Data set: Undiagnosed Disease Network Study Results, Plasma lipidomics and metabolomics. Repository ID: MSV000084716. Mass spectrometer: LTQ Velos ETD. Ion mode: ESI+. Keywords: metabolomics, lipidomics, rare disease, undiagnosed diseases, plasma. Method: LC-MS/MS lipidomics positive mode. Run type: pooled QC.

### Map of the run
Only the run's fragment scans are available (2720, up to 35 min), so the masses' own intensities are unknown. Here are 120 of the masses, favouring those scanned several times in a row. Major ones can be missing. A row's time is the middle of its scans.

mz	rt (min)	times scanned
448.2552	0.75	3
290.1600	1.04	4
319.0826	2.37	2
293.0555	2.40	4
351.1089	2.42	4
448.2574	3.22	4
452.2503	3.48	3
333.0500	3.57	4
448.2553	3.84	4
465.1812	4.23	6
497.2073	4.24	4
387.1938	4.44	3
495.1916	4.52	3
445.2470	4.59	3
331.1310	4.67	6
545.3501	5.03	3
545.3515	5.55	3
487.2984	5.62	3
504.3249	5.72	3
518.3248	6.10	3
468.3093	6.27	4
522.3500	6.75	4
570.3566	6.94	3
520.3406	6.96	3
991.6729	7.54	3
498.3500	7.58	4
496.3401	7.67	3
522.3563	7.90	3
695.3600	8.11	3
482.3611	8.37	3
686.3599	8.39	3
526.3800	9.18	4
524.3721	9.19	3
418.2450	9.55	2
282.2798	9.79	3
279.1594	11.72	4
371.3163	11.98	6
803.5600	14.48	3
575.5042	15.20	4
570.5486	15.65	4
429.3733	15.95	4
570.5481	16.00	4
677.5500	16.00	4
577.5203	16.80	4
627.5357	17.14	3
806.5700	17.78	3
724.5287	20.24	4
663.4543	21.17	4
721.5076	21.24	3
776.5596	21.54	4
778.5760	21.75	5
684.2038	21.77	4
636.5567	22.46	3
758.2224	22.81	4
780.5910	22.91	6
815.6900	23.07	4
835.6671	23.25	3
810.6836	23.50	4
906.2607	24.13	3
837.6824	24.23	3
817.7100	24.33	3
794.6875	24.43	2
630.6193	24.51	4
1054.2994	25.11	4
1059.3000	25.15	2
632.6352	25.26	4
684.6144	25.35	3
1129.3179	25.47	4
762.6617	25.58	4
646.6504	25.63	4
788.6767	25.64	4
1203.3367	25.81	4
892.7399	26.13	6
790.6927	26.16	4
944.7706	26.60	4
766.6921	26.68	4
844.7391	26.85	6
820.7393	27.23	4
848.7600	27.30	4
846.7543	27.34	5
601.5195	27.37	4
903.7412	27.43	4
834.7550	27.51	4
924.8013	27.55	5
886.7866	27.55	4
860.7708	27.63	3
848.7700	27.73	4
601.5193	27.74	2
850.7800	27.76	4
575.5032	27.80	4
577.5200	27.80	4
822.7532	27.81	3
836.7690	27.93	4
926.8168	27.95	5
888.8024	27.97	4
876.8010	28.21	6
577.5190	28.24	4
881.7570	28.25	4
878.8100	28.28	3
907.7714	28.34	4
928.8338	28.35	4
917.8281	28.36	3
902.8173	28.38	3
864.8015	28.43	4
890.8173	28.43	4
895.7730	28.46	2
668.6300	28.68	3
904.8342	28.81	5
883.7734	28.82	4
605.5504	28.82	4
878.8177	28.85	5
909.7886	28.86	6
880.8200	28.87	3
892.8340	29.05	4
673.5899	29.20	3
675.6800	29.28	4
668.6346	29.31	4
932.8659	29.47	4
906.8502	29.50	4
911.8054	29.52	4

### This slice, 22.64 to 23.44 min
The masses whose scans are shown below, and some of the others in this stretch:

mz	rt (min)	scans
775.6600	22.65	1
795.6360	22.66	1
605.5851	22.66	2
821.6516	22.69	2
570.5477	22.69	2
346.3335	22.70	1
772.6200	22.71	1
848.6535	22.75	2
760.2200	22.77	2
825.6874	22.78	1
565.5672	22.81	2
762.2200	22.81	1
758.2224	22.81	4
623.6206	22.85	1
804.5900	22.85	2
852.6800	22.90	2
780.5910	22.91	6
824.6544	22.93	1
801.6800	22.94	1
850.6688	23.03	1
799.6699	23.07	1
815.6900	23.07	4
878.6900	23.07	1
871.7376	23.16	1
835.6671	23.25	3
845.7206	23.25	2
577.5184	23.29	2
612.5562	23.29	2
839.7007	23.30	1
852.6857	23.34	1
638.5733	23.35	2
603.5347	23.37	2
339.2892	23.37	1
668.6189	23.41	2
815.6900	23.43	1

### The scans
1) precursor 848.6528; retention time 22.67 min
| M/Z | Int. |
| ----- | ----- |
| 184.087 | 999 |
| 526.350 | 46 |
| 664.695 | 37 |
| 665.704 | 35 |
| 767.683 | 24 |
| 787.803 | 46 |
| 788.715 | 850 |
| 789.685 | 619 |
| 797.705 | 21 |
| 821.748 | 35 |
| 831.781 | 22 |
Best ion formula, uncertain: C50H91NO7P+. A better scan would help confirm this.

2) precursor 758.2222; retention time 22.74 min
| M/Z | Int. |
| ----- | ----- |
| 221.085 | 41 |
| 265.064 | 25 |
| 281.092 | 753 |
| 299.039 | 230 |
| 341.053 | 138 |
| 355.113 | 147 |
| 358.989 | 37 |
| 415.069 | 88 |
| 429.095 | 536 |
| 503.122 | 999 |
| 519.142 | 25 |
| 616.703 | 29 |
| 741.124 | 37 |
Reads as siloxane background ion. A better scan would help confirm this. Estimated probability 0.93.

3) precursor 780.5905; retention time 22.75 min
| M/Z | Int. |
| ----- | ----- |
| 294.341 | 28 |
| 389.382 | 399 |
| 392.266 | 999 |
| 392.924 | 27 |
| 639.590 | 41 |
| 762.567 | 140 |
Best ion formula, uncertain: C45H83NO7P+. A better scan would help confirm this.

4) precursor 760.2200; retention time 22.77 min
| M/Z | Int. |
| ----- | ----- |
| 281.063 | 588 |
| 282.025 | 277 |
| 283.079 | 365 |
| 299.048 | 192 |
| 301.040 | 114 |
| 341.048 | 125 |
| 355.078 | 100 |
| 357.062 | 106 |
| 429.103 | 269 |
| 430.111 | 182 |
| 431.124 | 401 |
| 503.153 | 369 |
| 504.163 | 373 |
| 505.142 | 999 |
Reads as siloxane background ion. A better scan would help confirm this. Estimated probability 0.93.

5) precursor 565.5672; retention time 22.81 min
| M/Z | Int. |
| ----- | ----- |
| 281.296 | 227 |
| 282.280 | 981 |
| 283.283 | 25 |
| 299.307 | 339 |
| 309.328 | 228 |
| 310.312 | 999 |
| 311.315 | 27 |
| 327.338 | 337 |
Likely N-[2-(hexadecanoylamino)ethyl]octadecanamide, CCCCCCCCCCCCCCCCCC(=O)NCCNC(=O)CCCCCCCCCCCCCCC or a close isomer (C36H72N2O2, [M+H]+). Estimated probability 0.73. Class: Fatty Acyls.
Peak formulas, by exact mass:
- 327.338 = C20H43N2O+
- 310.312 = C20H40NO+
- 309.328 = C20H41N2+
- 299.307 = C18H39N2O+
- 282.280 = C18H36NO+
- 281.296 = C18H37N2+

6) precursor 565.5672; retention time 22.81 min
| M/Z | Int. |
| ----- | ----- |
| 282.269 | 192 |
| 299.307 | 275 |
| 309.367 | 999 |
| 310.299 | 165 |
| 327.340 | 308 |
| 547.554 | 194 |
Ion formula C36H73N2O2+; adduct and structure open. A better scan would help confirm this. Some main peaks are unassigned, so the spectrum may be mixed.

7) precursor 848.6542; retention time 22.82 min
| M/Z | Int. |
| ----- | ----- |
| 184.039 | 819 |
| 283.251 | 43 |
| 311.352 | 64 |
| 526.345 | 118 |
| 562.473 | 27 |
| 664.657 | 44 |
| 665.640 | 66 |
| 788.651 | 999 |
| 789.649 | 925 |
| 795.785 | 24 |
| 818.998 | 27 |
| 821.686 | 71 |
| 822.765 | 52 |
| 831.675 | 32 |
Ion formula C50H91NO7P+; adduct and structure open. A better scan would help confirm this.

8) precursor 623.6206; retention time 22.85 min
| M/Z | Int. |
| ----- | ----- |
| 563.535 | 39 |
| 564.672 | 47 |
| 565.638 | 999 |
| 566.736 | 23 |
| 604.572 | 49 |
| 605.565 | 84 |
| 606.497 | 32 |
Reads as inorganic or metal-containing ion. A better scan would help confirm this. Estimated probability 0.78.

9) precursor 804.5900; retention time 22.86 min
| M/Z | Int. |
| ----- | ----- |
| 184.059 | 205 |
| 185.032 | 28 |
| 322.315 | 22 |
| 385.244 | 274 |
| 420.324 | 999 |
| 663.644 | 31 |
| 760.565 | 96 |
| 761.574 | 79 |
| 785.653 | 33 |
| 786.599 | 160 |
Ion formula C47H83NO7P+; adduct and structure open. Estimated probability 0.97. Class: Glycerophospholipids. A better scan would help confirm this.
Peak formulas, by exact mass:
- 760.565 = C45H79NO6P+ (C2H4O lost)
- 420.324 = C22H47NO4P+

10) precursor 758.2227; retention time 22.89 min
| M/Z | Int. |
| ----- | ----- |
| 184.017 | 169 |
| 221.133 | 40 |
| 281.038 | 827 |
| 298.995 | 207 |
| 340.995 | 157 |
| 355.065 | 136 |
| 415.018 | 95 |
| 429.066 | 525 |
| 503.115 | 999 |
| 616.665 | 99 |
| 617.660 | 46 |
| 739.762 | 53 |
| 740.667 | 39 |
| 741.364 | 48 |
Reads as siloxane background ion. A better scan would help confirm this. Estimated probability 0.93.

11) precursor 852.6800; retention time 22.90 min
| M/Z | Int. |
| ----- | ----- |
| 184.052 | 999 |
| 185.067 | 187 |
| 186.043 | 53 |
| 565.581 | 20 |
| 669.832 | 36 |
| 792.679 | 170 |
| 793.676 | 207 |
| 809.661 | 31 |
C50H95NO7P+; most likely C50H94NO7P as [M+H]+. No structure assigned. A better scan would help confirm this. Estimated probability 0.76.
Peak formulas, by exact mass:
- 793.676 = C48H92NO5P+•
- 792.679 = C49H93O5P+•

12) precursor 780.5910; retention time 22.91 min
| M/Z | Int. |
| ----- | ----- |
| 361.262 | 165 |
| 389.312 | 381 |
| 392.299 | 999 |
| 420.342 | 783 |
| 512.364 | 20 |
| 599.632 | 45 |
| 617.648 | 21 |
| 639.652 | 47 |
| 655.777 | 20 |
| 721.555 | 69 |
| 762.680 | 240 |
Ion formula C45H83NO7P+; adduct and structure open.

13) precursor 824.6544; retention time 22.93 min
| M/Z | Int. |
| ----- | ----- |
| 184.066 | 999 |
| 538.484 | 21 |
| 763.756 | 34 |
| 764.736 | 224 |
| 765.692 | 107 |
Best ion formula, uncertain: C48H91NO7P+. A better scan would help confirm this. Estimated probability 0.87.

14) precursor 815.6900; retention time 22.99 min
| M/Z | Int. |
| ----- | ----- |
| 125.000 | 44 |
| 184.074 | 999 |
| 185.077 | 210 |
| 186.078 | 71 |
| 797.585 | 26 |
Probably SM 42:2;O2, C47H93N2O6P, as [M+H]+. What was isolated is the M+2 isotope of that ion. Estimated probability 0.78.

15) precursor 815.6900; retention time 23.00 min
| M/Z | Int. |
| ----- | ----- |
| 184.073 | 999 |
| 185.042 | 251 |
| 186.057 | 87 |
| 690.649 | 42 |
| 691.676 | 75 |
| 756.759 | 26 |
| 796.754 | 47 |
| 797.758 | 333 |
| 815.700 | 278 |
Best ion formula, uncertain: C47H94N2O6P+. What was isolated is the M+2 isotope of that ion.

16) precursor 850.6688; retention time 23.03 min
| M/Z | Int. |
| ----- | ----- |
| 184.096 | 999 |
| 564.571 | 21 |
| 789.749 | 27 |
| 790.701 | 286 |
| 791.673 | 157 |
Best ion formula, uncertain: C50H93NO7P+. A better scan would help confirm this.

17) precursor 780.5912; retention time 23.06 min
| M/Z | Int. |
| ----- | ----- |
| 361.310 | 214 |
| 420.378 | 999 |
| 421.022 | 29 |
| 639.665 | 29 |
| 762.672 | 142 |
Best ion formula, uncertain: C45H83NO7P+. A better scan would help confirm this. Estimated probability 0.84.
Peak formulas, by exact mass:
- 361.310 = C24H41O2+

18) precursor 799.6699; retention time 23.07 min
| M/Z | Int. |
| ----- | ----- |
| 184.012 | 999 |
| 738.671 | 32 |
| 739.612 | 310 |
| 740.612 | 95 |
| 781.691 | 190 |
Best ion formula, uncertain: C46H92N2O6P+. A better scan would help confirm this.

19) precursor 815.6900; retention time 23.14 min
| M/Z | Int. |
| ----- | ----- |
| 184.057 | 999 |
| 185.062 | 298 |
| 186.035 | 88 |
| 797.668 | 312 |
Best ion formula, uncertain: C47H94N2O6P+. What was isolated is the M+2 isotope of that ion.

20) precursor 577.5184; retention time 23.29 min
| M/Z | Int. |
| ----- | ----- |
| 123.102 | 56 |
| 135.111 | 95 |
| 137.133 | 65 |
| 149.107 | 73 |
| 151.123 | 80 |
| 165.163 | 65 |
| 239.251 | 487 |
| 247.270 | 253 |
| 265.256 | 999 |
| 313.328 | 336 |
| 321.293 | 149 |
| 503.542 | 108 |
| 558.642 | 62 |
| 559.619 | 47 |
Best ion formula, uncertain: C37H69O4+. A better scan would help confirm this.

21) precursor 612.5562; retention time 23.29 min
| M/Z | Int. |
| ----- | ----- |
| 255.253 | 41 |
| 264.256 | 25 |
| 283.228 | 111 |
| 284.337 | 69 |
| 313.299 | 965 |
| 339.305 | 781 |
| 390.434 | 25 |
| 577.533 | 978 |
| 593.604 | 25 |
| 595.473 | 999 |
Best ion formula, uncertain: C37H74NO5+. Some main peaks are unassigned, so the spectrum may be mixed.

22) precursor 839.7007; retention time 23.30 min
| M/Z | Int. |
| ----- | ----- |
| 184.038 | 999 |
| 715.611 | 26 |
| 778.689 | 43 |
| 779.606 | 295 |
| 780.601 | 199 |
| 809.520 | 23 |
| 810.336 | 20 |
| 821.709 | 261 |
Probably SM 44:3;O2, C49H95N2O6P, as [M+H]+. A better scan would help confirm this. Estimated probability 0.73.
Peak formulas, by exact mass:
- 184.038 = C4H11NO5P+

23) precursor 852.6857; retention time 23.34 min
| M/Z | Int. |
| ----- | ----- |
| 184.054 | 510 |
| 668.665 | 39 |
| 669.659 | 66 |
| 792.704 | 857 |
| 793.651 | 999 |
Probably PC O-42:4, C50H94NO7P, as [M+H]+. A better scan would help confirm this. Estimated probability 0.74.
Peak formulas, by exact mass:
- 793.651 = C48H90O6P+ (C2H5NO lost)
- 669.659 = C46H85O2+ (C4H10NO5P lost)

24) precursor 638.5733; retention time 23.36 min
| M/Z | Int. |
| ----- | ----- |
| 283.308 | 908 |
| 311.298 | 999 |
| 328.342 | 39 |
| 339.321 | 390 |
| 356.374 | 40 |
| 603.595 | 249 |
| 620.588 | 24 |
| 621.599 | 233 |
Best ion formula, uncertain: C39H76NO5+. Some main peaks are unassigned, so the spectrum may be mixed.

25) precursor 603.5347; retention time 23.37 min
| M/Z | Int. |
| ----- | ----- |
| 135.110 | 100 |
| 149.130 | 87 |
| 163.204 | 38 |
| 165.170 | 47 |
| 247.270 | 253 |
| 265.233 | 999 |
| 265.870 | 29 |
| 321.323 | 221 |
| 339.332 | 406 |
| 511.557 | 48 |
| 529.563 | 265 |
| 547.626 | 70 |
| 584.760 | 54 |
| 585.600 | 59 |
Best ion formula, uncertain: C39H71O4+. Some main peaks are unassigned, so the spectrum may be mixed.

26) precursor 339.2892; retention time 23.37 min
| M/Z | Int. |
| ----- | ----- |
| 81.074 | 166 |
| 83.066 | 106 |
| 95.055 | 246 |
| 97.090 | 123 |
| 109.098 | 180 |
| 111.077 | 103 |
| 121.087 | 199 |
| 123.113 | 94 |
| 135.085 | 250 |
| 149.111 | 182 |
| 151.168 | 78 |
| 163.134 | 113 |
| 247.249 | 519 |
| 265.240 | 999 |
Ion formula C21H39O3+; adduct and structure open. A better scan would help confirm this. Some main peaks are unassigned, so the spectrum may be mixed.

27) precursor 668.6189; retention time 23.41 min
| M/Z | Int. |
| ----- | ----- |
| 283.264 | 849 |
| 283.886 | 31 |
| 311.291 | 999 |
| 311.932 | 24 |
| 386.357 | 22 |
Best ion formula, uncertain: C41H82NO5+.

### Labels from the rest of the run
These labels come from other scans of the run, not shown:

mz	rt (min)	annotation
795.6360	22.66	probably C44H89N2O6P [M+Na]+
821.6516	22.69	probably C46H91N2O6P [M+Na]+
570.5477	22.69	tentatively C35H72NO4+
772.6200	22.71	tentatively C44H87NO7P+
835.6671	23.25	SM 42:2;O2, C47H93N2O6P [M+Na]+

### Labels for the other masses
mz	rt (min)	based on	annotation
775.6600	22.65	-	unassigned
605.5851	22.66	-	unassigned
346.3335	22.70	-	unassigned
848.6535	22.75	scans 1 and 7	tentatively C50H91NO7P+
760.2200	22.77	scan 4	probably a siloxane background ion
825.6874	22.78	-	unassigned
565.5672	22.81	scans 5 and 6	likely N-[2-(hexadecanoylamino)ethyl]octadecanamide or an isomer, C36H72N2O2 [M+H]+, usually a lab contaminant
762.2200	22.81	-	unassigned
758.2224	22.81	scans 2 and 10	probably a siloxane background ion
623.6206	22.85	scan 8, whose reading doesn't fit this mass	unassigned
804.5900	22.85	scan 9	probably C47H83NO7P+
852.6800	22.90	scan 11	probably C50H94NO7P [M+H]+
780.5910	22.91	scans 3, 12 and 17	tentatively C45H83NO7P+
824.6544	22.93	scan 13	tentatively C48H91NO7P+
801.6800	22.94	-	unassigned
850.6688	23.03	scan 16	tentatively C50H93NO7P+
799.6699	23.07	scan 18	tentatively C46H92N2O6P+
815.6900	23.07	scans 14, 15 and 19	perhaps an isotope peak of C47H94N2O6P+
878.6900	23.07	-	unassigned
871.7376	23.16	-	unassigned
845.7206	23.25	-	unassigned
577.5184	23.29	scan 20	tentatively C37H69O4+
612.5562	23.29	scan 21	tentatively C37H74NO5+ (the spectrum may be mixed)
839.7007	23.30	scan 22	likely SM 44:3;O2, C49H95N2O6P [M+H]+
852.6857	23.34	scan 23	likely PC O-42:4, C50H94NO7P [M+H]+
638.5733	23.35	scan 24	tentatively C39H76NO5+ (the spectrum may be mixed)
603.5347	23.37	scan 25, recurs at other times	tentatively C39H71O4+ (the spectrum may be mixed) (perhaps background, or a peak's tail)
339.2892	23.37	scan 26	probably C21H39O3+ (the spectrum may be mixed)
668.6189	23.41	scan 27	tentatively C41H82NO5+
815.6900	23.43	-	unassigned